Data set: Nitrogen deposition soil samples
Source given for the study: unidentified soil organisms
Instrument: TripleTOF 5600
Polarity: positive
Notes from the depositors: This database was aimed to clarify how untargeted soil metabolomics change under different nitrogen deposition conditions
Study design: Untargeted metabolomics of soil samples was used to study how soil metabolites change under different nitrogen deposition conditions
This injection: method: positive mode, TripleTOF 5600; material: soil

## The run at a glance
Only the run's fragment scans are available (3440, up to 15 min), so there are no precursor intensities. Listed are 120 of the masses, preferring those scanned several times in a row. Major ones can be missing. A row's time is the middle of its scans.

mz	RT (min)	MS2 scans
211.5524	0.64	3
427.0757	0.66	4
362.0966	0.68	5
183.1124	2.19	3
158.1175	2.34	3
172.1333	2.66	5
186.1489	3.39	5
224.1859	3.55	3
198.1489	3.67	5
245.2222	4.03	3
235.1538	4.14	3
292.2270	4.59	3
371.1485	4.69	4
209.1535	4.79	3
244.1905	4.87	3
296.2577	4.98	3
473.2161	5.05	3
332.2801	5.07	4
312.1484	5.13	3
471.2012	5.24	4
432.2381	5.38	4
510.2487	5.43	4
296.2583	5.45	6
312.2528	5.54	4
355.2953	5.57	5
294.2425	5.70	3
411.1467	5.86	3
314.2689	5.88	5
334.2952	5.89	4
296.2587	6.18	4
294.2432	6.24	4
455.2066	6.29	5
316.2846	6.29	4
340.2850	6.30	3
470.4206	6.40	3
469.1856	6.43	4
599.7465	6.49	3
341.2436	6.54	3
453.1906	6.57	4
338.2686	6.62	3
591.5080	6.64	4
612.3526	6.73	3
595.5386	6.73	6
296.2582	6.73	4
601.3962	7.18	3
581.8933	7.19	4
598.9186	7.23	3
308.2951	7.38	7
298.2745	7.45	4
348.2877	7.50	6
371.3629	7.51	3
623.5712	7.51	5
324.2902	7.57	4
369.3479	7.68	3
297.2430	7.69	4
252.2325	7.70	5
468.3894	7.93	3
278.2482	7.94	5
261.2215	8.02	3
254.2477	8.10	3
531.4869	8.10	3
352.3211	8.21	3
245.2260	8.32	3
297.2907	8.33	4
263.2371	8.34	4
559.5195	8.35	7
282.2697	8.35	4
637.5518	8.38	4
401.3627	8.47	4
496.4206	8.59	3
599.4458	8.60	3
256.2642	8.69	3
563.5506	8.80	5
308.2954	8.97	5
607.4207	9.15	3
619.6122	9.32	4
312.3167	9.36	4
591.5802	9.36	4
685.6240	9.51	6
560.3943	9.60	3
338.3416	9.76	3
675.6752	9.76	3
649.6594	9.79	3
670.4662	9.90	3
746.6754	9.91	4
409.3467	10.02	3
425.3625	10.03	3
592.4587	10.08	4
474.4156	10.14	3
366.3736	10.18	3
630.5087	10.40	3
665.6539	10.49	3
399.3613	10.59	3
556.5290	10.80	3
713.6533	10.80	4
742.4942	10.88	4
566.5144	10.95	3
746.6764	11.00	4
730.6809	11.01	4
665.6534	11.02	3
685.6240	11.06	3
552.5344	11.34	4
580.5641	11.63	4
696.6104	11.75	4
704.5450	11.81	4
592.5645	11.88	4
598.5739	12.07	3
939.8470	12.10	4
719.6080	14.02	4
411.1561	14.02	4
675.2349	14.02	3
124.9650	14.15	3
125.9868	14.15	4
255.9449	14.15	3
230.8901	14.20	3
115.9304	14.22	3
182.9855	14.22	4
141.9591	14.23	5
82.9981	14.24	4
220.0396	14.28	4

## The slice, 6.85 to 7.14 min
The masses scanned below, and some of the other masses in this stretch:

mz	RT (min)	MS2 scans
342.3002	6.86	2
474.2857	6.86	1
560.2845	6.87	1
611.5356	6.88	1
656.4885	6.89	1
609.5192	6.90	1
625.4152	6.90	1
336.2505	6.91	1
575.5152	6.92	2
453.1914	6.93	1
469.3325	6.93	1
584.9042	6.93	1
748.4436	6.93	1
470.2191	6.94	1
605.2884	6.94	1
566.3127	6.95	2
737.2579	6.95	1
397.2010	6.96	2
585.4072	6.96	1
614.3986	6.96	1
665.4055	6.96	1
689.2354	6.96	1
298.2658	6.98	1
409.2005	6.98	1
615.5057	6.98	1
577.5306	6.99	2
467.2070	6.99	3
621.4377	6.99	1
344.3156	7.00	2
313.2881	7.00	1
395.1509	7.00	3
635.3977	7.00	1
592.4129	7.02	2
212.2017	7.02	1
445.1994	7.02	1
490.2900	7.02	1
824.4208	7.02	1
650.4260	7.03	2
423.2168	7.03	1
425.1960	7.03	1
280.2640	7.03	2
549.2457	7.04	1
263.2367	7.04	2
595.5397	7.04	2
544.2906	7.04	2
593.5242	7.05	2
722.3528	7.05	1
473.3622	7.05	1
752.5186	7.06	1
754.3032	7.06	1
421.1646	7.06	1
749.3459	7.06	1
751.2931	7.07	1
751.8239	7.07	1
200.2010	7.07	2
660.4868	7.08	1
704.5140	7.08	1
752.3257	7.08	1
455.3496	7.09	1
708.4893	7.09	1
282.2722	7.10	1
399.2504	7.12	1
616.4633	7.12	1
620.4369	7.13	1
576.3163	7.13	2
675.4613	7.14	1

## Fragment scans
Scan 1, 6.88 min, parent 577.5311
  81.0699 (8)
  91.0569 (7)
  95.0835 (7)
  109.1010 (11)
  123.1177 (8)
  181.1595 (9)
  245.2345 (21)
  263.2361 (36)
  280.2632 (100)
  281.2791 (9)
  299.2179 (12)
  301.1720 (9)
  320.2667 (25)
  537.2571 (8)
The ion is C36H69N2O3+. Another ion of the same compound would help confirm this. (p = 0.94).
Peak assignments: 81.0699 C6H9+; 109.1010 C8H13+; 123.1177 C9H15+; 181.1595 C12H21O+; 263.2361 C18H31O+; 280.2632 C18H34NO+

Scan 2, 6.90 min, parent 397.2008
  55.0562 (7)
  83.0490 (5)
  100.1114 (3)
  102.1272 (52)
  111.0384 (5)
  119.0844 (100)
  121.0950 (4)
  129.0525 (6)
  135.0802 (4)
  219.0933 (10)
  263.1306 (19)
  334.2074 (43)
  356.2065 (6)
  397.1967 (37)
Ion formula probably C24H29O5+. This scan alone may not settle the call.

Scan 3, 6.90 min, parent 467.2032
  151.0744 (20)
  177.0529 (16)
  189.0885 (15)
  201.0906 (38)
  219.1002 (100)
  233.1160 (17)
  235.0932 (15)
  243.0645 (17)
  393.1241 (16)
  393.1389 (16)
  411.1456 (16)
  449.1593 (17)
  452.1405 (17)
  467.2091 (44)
Ion formula probably C27H31O7+. This scan alone may not settle the call. (p = 0.76).
Peak assignments: 151.0744 C9H11O2+; 201.0906 C13H13O2+; 219.1002 C13H15O3+; 233.1160 C14H17O3+; 243.0645 C14H11O4+; 411.1456 C23H23O7+; 467.2091 precursor

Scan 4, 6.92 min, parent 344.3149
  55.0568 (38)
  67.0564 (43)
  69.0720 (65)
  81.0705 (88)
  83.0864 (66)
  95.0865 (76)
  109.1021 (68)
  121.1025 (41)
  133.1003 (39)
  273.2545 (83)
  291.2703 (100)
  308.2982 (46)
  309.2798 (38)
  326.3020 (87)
The ion is C20H42NO3+. (p = 0.91).
Peak assignments: 81.0705 C6H9+; 83.0864 C6H11+; 95.0865 C7H11+; 109.1021 C8H13+; 121.1025 C9H13+; 133.1003 C10H13+; 291.2703 C20H35O+; 309.2798 C20H37O2+

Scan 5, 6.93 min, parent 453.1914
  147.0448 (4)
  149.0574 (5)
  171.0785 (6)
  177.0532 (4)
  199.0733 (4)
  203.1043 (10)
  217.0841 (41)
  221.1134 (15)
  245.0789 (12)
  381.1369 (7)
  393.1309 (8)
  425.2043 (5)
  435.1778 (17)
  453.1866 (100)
Ion formula probably C26H29O7+. This scan alone may not settle the call. (p = 0.81).
Peak assignments: 147.0448 C9H7O2+; 177.0532 C10H9O3+; 217.0841 C13H13O3+; 245.0789 C14H13O4+; 381.1369 C22H21O6+; 393.1309 C23H21O6+; 435.1778 C26H27O6+; 453.1866 precursor

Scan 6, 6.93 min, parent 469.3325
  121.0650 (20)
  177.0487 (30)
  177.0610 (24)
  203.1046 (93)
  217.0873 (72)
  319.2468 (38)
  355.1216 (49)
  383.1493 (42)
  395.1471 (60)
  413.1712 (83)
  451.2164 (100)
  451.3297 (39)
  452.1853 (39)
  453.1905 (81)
Ion formula probably C30H45O4+. This scan alone may not settle the call.

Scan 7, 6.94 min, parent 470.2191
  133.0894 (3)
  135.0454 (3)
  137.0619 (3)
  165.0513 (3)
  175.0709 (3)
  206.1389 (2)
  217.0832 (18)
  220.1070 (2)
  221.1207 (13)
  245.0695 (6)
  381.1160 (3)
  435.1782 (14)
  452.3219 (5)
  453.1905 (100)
Losses from the precursor: NH3 to 453.1905. Tentative formulas, best first: C24H31F3NO5+ 0.15. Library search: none.

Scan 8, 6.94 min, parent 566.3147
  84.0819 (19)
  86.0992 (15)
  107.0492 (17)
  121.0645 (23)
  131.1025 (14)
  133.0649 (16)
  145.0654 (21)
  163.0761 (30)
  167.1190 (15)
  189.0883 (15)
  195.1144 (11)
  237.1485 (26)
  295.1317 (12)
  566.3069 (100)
Small ions: 84.0819 C5H10N+. No formula scored well. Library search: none.

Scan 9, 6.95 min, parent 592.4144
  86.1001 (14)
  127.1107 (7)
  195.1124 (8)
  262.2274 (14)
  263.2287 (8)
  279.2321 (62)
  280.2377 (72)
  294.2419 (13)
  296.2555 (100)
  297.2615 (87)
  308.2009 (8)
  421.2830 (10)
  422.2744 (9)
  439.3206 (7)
No formula scored well. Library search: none.

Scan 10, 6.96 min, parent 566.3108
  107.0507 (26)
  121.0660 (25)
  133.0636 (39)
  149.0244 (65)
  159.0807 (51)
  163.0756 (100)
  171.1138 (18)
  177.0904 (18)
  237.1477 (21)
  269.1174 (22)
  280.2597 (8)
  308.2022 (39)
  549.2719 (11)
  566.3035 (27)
Tentative formulas, best first: C33H44NO7+ 0.28. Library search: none.

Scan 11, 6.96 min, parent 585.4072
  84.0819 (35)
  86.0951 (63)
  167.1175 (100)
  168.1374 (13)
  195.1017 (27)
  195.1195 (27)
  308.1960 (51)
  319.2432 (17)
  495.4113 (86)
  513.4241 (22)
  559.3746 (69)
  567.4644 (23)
Small ions: 86.0951 C5H12N+, 84.0819 C5H10N+. No formula scored well. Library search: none.

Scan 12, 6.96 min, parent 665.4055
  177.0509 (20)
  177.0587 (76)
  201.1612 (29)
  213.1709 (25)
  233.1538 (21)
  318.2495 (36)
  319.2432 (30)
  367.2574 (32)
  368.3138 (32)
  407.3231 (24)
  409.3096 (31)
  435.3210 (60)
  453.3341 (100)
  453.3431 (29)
The ion is C40H57O8+. This scan alone may not settle the call.

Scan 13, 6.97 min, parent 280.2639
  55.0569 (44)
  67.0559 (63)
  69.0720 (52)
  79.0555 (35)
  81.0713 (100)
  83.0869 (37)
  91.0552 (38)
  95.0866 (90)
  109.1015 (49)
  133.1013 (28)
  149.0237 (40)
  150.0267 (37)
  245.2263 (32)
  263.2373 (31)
Tentatively the lipid FA 18:2 amide (C18H33NO, [M+H]+). (p = 0.65).
Peak assignments: 79.0555 C6H7+; 81.0713 C6H9+; 83.0869 C6H11+; 91.0552 C7H7+; 95.0866 C7H11+; 109.1015 C8H13+; 133.1013 C10H13+; 245.2263 C18H29+; 263.2373 C18H31O+

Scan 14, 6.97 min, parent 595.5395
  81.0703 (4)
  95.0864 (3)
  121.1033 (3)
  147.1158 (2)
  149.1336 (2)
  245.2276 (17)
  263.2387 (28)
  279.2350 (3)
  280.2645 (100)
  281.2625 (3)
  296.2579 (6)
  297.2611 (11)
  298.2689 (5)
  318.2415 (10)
Ion formula probably C36H71N2O4+. (p = 0.65).
Peak assignments: 81.0703 C6H9+; 245.2276 C18H29+; 263.2387 C18H31O+; 280.2645 C18H34NO+; 296.2579 C18H34NO2+; 318.2415 C20H32NO2+

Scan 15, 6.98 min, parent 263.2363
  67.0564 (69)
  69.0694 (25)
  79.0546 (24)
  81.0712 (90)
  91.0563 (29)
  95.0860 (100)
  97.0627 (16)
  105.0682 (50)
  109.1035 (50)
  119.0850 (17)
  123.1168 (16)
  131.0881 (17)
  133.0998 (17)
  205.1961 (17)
The ion is C18H31O+. (p = 1.00). Class: Fatty Acyls.
Peak assignments: 69.0694 C5H9+; 79.0546 C6H7+; 81.0712 C6H9+; 95.0860 C7H11+; 119.0850 C9H11+; 123.1168 C9H15+; 133.0998 C10H13+; 205.1961 C15H25+

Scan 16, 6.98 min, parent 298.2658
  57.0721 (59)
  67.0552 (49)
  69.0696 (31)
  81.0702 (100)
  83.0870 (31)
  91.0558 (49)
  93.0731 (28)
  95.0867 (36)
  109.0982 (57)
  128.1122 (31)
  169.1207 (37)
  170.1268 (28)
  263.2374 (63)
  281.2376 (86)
Losses from the precursor: NH3 to 281.2376. Small ions: 95.0867 C7H11+, 83.0870 C6H11+, 81.0702 C6H9+, 69.0696 C5H9+, 67.0552 C5H7+. No formula scored well. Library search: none.

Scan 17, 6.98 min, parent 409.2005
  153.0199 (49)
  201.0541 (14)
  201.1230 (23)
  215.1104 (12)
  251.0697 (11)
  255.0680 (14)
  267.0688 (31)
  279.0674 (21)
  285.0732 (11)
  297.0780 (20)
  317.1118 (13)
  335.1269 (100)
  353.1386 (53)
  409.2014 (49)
Ion formula probably C23H30NaO5+. Another ion of the same compound would help confirm this. (p = 0.62).
Peak assignments: 251.0697 C14H12NaO3+; 285.0732 C14H14NaO5+; 335.1269 C19H20NaO4+; 353.1386 C19H22NaO5+; 409.2014 precursor

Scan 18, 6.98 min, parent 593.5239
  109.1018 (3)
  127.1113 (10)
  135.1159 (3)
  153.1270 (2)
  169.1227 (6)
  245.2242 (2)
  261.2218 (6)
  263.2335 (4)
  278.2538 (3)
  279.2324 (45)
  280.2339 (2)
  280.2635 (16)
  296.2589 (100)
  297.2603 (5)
Tentative formulas, best first: C36H69N2O4+ 0.46. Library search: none.

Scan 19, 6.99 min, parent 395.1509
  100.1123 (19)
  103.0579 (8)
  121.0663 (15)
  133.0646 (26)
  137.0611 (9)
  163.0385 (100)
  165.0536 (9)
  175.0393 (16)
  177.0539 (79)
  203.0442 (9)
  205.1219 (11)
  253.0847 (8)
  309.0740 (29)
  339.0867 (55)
Ion formula probably C23H23O6+. (p = 0.69).
Structure candidates for C23H22O6 [M+H]+, most likely first: 0.13 COc1ccc2c(c1CC=C(C)C)OC1COc3cc4c(cc3C1C2=O)OCO4 (in silico); 0.87 not listed
Peak assignments: 121.0663 C8H9O+; 133.0646 C9H9O+; 137.0611 C8H9O2+; 163.0385 C9H7O3+; 165.0536 C9H9O3+; 175.0393 C10H7O3+; 177.0539 C10H9O3+; 205.1219 C13H17O2+; 253.0847 C16H13O3+; 309.0740 C18H13O5+; 339.0867 C19H15O6+

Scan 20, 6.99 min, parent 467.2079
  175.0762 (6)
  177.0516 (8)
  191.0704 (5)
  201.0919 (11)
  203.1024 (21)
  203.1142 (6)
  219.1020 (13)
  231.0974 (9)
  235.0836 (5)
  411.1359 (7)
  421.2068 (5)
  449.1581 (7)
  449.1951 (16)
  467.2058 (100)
Ion formula probably C27H31O7+. This scan alone may not settle the call.

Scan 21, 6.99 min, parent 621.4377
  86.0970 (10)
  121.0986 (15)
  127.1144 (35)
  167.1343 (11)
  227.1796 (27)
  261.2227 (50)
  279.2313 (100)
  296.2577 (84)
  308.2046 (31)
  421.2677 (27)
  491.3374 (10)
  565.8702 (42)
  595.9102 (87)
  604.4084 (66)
Losses from the precursor: NH3 to 604.4084. Small ions: 86.0970 C5H12N+. No formula scored well. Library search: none.

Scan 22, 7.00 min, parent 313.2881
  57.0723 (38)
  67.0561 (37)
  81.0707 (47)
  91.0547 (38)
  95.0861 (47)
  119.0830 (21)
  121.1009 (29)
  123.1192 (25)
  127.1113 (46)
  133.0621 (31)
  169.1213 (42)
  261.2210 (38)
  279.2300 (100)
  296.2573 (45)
Small ions: 95.0861 C7H11+, 91.0547 C7H7+, 81.0707 C6H9+. No formula scored well. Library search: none.

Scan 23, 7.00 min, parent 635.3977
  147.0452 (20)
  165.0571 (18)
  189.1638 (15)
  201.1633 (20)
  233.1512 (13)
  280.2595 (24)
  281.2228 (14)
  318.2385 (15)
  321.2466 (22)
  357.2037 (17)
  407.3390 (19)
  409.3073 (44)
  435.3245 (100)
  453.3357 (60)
Likely formula C39H54O7 ([M+H]+, ion C39H55O7+). This scan alone may not settle the call. (p = 0.81).
Peak assignments: 147.0452 C9H7O2+; 189.1638 C14H21+; 201.1633 C15H21+; 357.2037 C22H29O4+; 409.3073 C28H41O2+; 435.3245 C30H43O2+; 453.3357 C30H45O3+

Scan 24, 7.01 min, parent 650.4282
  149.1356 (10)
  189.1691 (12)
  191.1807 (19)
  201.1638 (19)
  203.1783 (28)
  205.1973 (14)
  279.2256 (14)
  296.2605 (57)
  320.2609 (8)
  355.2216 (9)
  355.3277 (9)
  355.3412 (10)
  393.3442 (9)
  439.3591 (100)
The ion is C36H60NO9+. (p = 1.00).
Peak assignments: 191.1807 C14H23+; 201.1638 C15H21+; 203.1783 C15H23+; 296.2605 C18H34NO2+; 320.2609 C20H34NO2+; 439.3591 C30H47O2+

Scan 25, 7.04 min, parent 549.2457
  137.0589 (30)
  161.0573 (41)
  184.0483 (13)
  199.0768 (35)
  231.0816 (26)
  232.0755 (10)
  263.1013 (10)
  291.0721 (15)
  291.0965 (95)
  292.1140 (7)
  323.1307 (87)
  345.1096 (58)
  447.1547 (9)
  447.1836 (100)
[M+Na]+ of C30H38O8, probably COc1cc(C2Oc3c(OC)cc(C=CCOC(=O)CC(C)C)cc3C2COC(=O)CC(C)C)ccc1O. (p = 0.73). Class: 2-arylbenzofuran flavonoids.
Structure candidates for C30H38O8 [M+Na]+, most likely first: 0.73 COc1cc(C2Oc3c(OC)cc(C=CCOC(=O)CC(C)C)cc3C2COC(=O)CC(C)C)ccc1O; 0.27 not listed
Peak assignments: 137.0589 C8H9O2+; 161.0573 C8H10NaO2+; 199.0768 C13H11O2+; 231.0816 C17H11O+; 323.1307 C20H19O4+; 345.1096 C20H18NaO4+; 447.1836 C27H27O6+

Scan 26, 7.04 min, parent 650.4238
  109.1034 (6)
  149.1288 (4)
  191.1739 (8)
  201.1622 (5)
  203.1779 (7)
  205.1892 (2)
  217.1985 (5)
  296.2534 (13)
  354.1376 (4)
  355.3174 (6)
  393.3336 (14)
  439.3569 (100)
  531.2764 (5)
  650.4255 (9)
Likely formula C36H56O9 ([M+NH4]+, ion C36H60NO9+). (p = 0.87).
Peak assignments: 201.1622 C15H21+; 203.1779 C15H23+; 393.3336 C25H45O3+; 439.3569 C30H47O2+; 650.4255 precursor

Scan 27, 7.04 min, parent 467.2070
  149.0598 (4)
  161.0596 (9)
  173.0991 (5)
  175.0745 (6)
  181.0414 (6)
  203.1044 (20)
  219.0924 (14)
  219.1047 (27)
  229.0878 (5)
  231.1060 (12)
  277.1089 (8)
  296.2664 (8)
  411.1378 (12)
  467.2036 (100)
Ion formula probably C27H31O7+.

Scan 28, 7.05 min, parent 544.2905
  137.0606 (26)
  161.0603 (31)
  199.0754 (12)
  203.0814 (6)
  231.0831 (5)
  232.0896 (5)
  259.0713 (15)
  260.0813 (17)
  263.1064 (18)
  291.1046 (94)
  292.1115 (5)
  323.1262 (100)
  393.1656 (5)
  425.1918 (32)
Comes out with scan 25, and the two masses fit one molecule, C30H38O8, as [M+Na]+ there and [M+NH4]+ here. So this ion is probably C30H42NO8+.
Peak assignments: 137.0606 C8H9O2+; 161.0603 C10H9O2+; 199.0754 C13H11O2+; 263.1064 C18H15O2+; 292.1115 C22H14N+; 323.1262 C20H19O4+

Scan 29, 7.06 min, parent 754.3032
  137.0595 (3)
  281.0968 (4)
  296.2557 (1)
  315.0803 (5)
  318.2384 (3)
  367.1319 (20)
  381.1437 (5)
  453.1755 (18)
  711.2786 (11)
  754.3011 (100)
Tentative formulas, best first: C46H44NO9+ 0.18. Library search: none.

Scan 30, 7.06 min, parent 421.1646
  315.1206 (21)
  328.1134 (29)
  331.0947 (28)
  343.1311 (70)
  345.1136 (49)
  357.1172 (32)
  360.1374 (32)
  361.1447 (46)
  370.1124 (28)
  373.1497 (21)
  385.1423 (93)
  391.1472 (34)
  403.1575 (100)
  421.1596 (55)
Losses from the precursor: 2 H2O to 385.1423, C2H4O2 to 361.1447. No formula scored well. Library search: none.

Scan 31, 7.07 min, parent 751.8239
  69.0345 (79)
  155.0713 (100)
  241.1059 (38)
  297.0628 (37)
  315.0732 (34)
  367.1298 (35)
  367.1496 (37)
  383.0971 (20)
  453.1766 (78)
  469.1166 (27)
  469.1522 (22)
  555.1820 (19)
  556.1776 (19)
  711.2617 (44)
Small ions: 69.0345 C4H5O+. No formula scored well. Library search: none.

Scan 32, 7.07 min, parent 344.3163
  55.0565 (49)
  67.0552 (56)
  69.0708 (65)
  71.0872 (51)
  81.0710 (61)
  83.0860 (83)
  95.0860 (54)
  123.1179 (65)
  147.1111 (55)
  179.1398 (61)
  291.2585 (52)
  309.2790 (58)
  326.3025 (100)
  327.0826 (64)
The ion is C20H42NO3+.

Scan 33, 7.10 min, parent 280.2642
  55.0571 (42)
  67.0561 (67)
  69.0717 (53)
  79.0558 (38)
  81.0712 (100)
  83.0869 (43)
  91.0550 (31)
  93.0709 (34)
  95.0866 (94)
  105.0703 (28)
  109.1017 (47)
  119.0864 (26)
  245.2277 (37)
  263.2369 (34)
Tentatively the lipid FA 18:2 amide (C18H33NO, [M+H]+). (p = 0.66).
Peak assignments: 81.0712 C6H9+; 83.0869 C6H11+; 91.0550 C7H7+; 93.0709 C7H9+; 95.0866 C7H11+; 105.0703 C8H9+; 109.1017 C8H13+; 119.0864 C9H11+; 245.2277 C18H29+; 263.2369 C18H31O+

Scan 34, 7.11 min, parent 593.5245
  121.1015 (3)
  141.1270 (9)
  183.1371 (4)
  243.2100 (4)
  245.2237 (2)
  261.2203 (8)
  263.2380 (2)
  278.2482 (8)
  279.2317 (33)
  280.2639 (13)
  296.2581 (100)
Tentative formulas, best first: C36H69N2O4+ 0.42. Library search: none.

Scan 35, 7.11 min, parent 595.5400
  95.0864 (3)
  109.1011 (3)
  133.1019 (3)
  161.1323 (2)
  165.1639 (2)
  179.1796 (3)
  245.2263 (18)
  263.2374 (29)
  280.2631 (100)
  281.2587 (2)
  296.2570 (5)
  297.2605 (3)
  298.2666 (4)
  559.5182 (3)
Ion formula probably C36H71N2O4+. (p = 0.65).
Peak assignments: 245.2263 C18H29+; 263.2374 C18H31O+; 280.2631 C18H34NO+; 296.2570 C18H34NO2+

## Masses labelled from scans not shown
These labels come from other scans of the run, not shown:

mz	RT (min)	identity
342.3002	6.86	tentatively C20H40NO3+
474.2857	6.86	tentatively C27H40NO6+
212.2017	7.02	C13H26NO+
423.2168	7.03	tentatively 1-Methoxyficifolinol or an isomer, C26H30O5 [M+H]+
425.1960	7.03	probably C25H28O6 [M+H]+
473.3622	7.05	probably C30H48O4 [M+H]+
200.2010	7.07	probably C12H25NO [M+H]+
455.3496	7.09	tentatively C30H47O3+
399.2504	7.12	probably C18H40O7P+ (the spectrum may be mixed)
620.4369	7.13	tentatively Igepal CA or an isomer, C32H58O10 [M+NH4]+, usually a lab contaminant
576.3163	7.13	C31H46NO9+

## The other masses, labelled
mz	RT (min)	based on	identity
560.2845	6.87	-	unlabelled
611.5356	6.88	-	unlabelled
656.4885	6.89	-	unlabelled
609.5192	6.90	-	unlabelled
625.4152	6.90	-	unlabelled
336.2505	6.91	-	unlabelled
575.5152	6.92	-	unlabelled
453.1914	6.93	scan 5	tentatively C26H29O7+
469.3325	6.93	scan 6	tentatively C30H45O4+
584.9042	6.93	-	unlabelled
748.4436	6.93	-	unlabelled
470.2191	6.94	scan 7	unlabelled
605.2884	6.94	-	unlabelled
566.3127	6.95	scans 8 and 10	unlabelled
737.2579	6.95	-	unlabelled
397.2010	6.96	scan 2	tentatively C24H29O5+
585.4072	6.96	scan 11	unlabelled
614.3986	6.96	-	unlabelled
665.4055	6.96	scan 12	probably C40H57O8+
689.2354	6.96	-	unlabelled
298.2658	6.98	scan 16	unlabelled
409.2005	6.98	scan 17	tentatively C23H30NaO5+
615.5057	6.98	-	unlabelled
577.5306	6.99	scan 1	probably C36H69N2O3+
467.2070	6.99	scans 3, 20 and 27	tentatively C27H31O7+
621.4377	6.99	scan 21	unlabelled
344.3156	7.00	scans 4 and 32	C20H42NO3+
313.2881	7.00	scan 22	unlabelled
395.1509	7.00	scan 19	tentatively C23H23O6+
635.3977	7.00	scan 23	probably C39H54O7 [M+H]+
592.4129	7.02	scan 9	unlabelled
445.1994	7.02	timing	probably [M+Na]+ of the molecule that gives 423.2168 (tentatively 1-Methoxyficifolinol or an isomer)
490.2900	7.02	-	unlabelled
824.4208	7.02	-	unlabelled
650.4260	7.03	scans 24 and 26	probably C36H56O9 [M+NH4]+
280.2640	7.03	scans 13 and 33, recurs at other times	tentatively FA 18:2 amide, C18H33NO [M+H]+ (perhaps background, or a peak's tail)
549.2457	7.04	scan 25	likely COc1cc(C2Oc3c(OC)cc(C=CCOC(=O)CC(C)C)cc3C2COC(=O)CC(C)C)ccc1O, C30H38O8 [M+Na]+
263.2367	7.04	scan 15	C18H31O+
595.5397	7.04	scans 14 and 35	tentatively C36H71N2O4+
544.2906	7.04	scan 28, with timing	probably [M+NH4]+ of the molecule that gives 549.2457 (C30H38O8)
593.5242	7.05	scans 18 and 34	unlabelled
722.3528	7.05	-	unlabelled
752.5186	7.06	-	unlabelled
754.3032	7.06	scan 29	unlabelled
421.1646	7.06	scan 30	unlabelled
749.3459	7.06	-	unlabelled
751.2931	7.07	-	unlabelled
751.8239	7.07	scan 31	unlabelled
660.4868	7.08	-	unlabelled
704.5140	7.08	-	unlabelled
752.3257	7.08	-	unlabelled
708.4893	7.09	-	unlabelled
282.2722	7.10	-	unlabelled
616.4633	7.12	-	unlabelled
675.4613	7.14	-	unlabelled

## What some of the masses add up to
- At 7.03 min, 2 masses probably come from one molecule, tentatively 1-Methoxyficifolinol or an isomer (C26H30O5): 423.2168 [M+H]+ and 445.1994 [M+Na]+.
- At 7.04 min, 2 masses probably come from one molecule, likely COc1cc(C2Oc3c(OC)cc(C=CCOC(=O)CC(C)C)cc3C2COC(=O)CC(C)C)ccc1O (C30H38O8): 549.2457 [M+Na]+ and 544.2906 [M+NH4]+.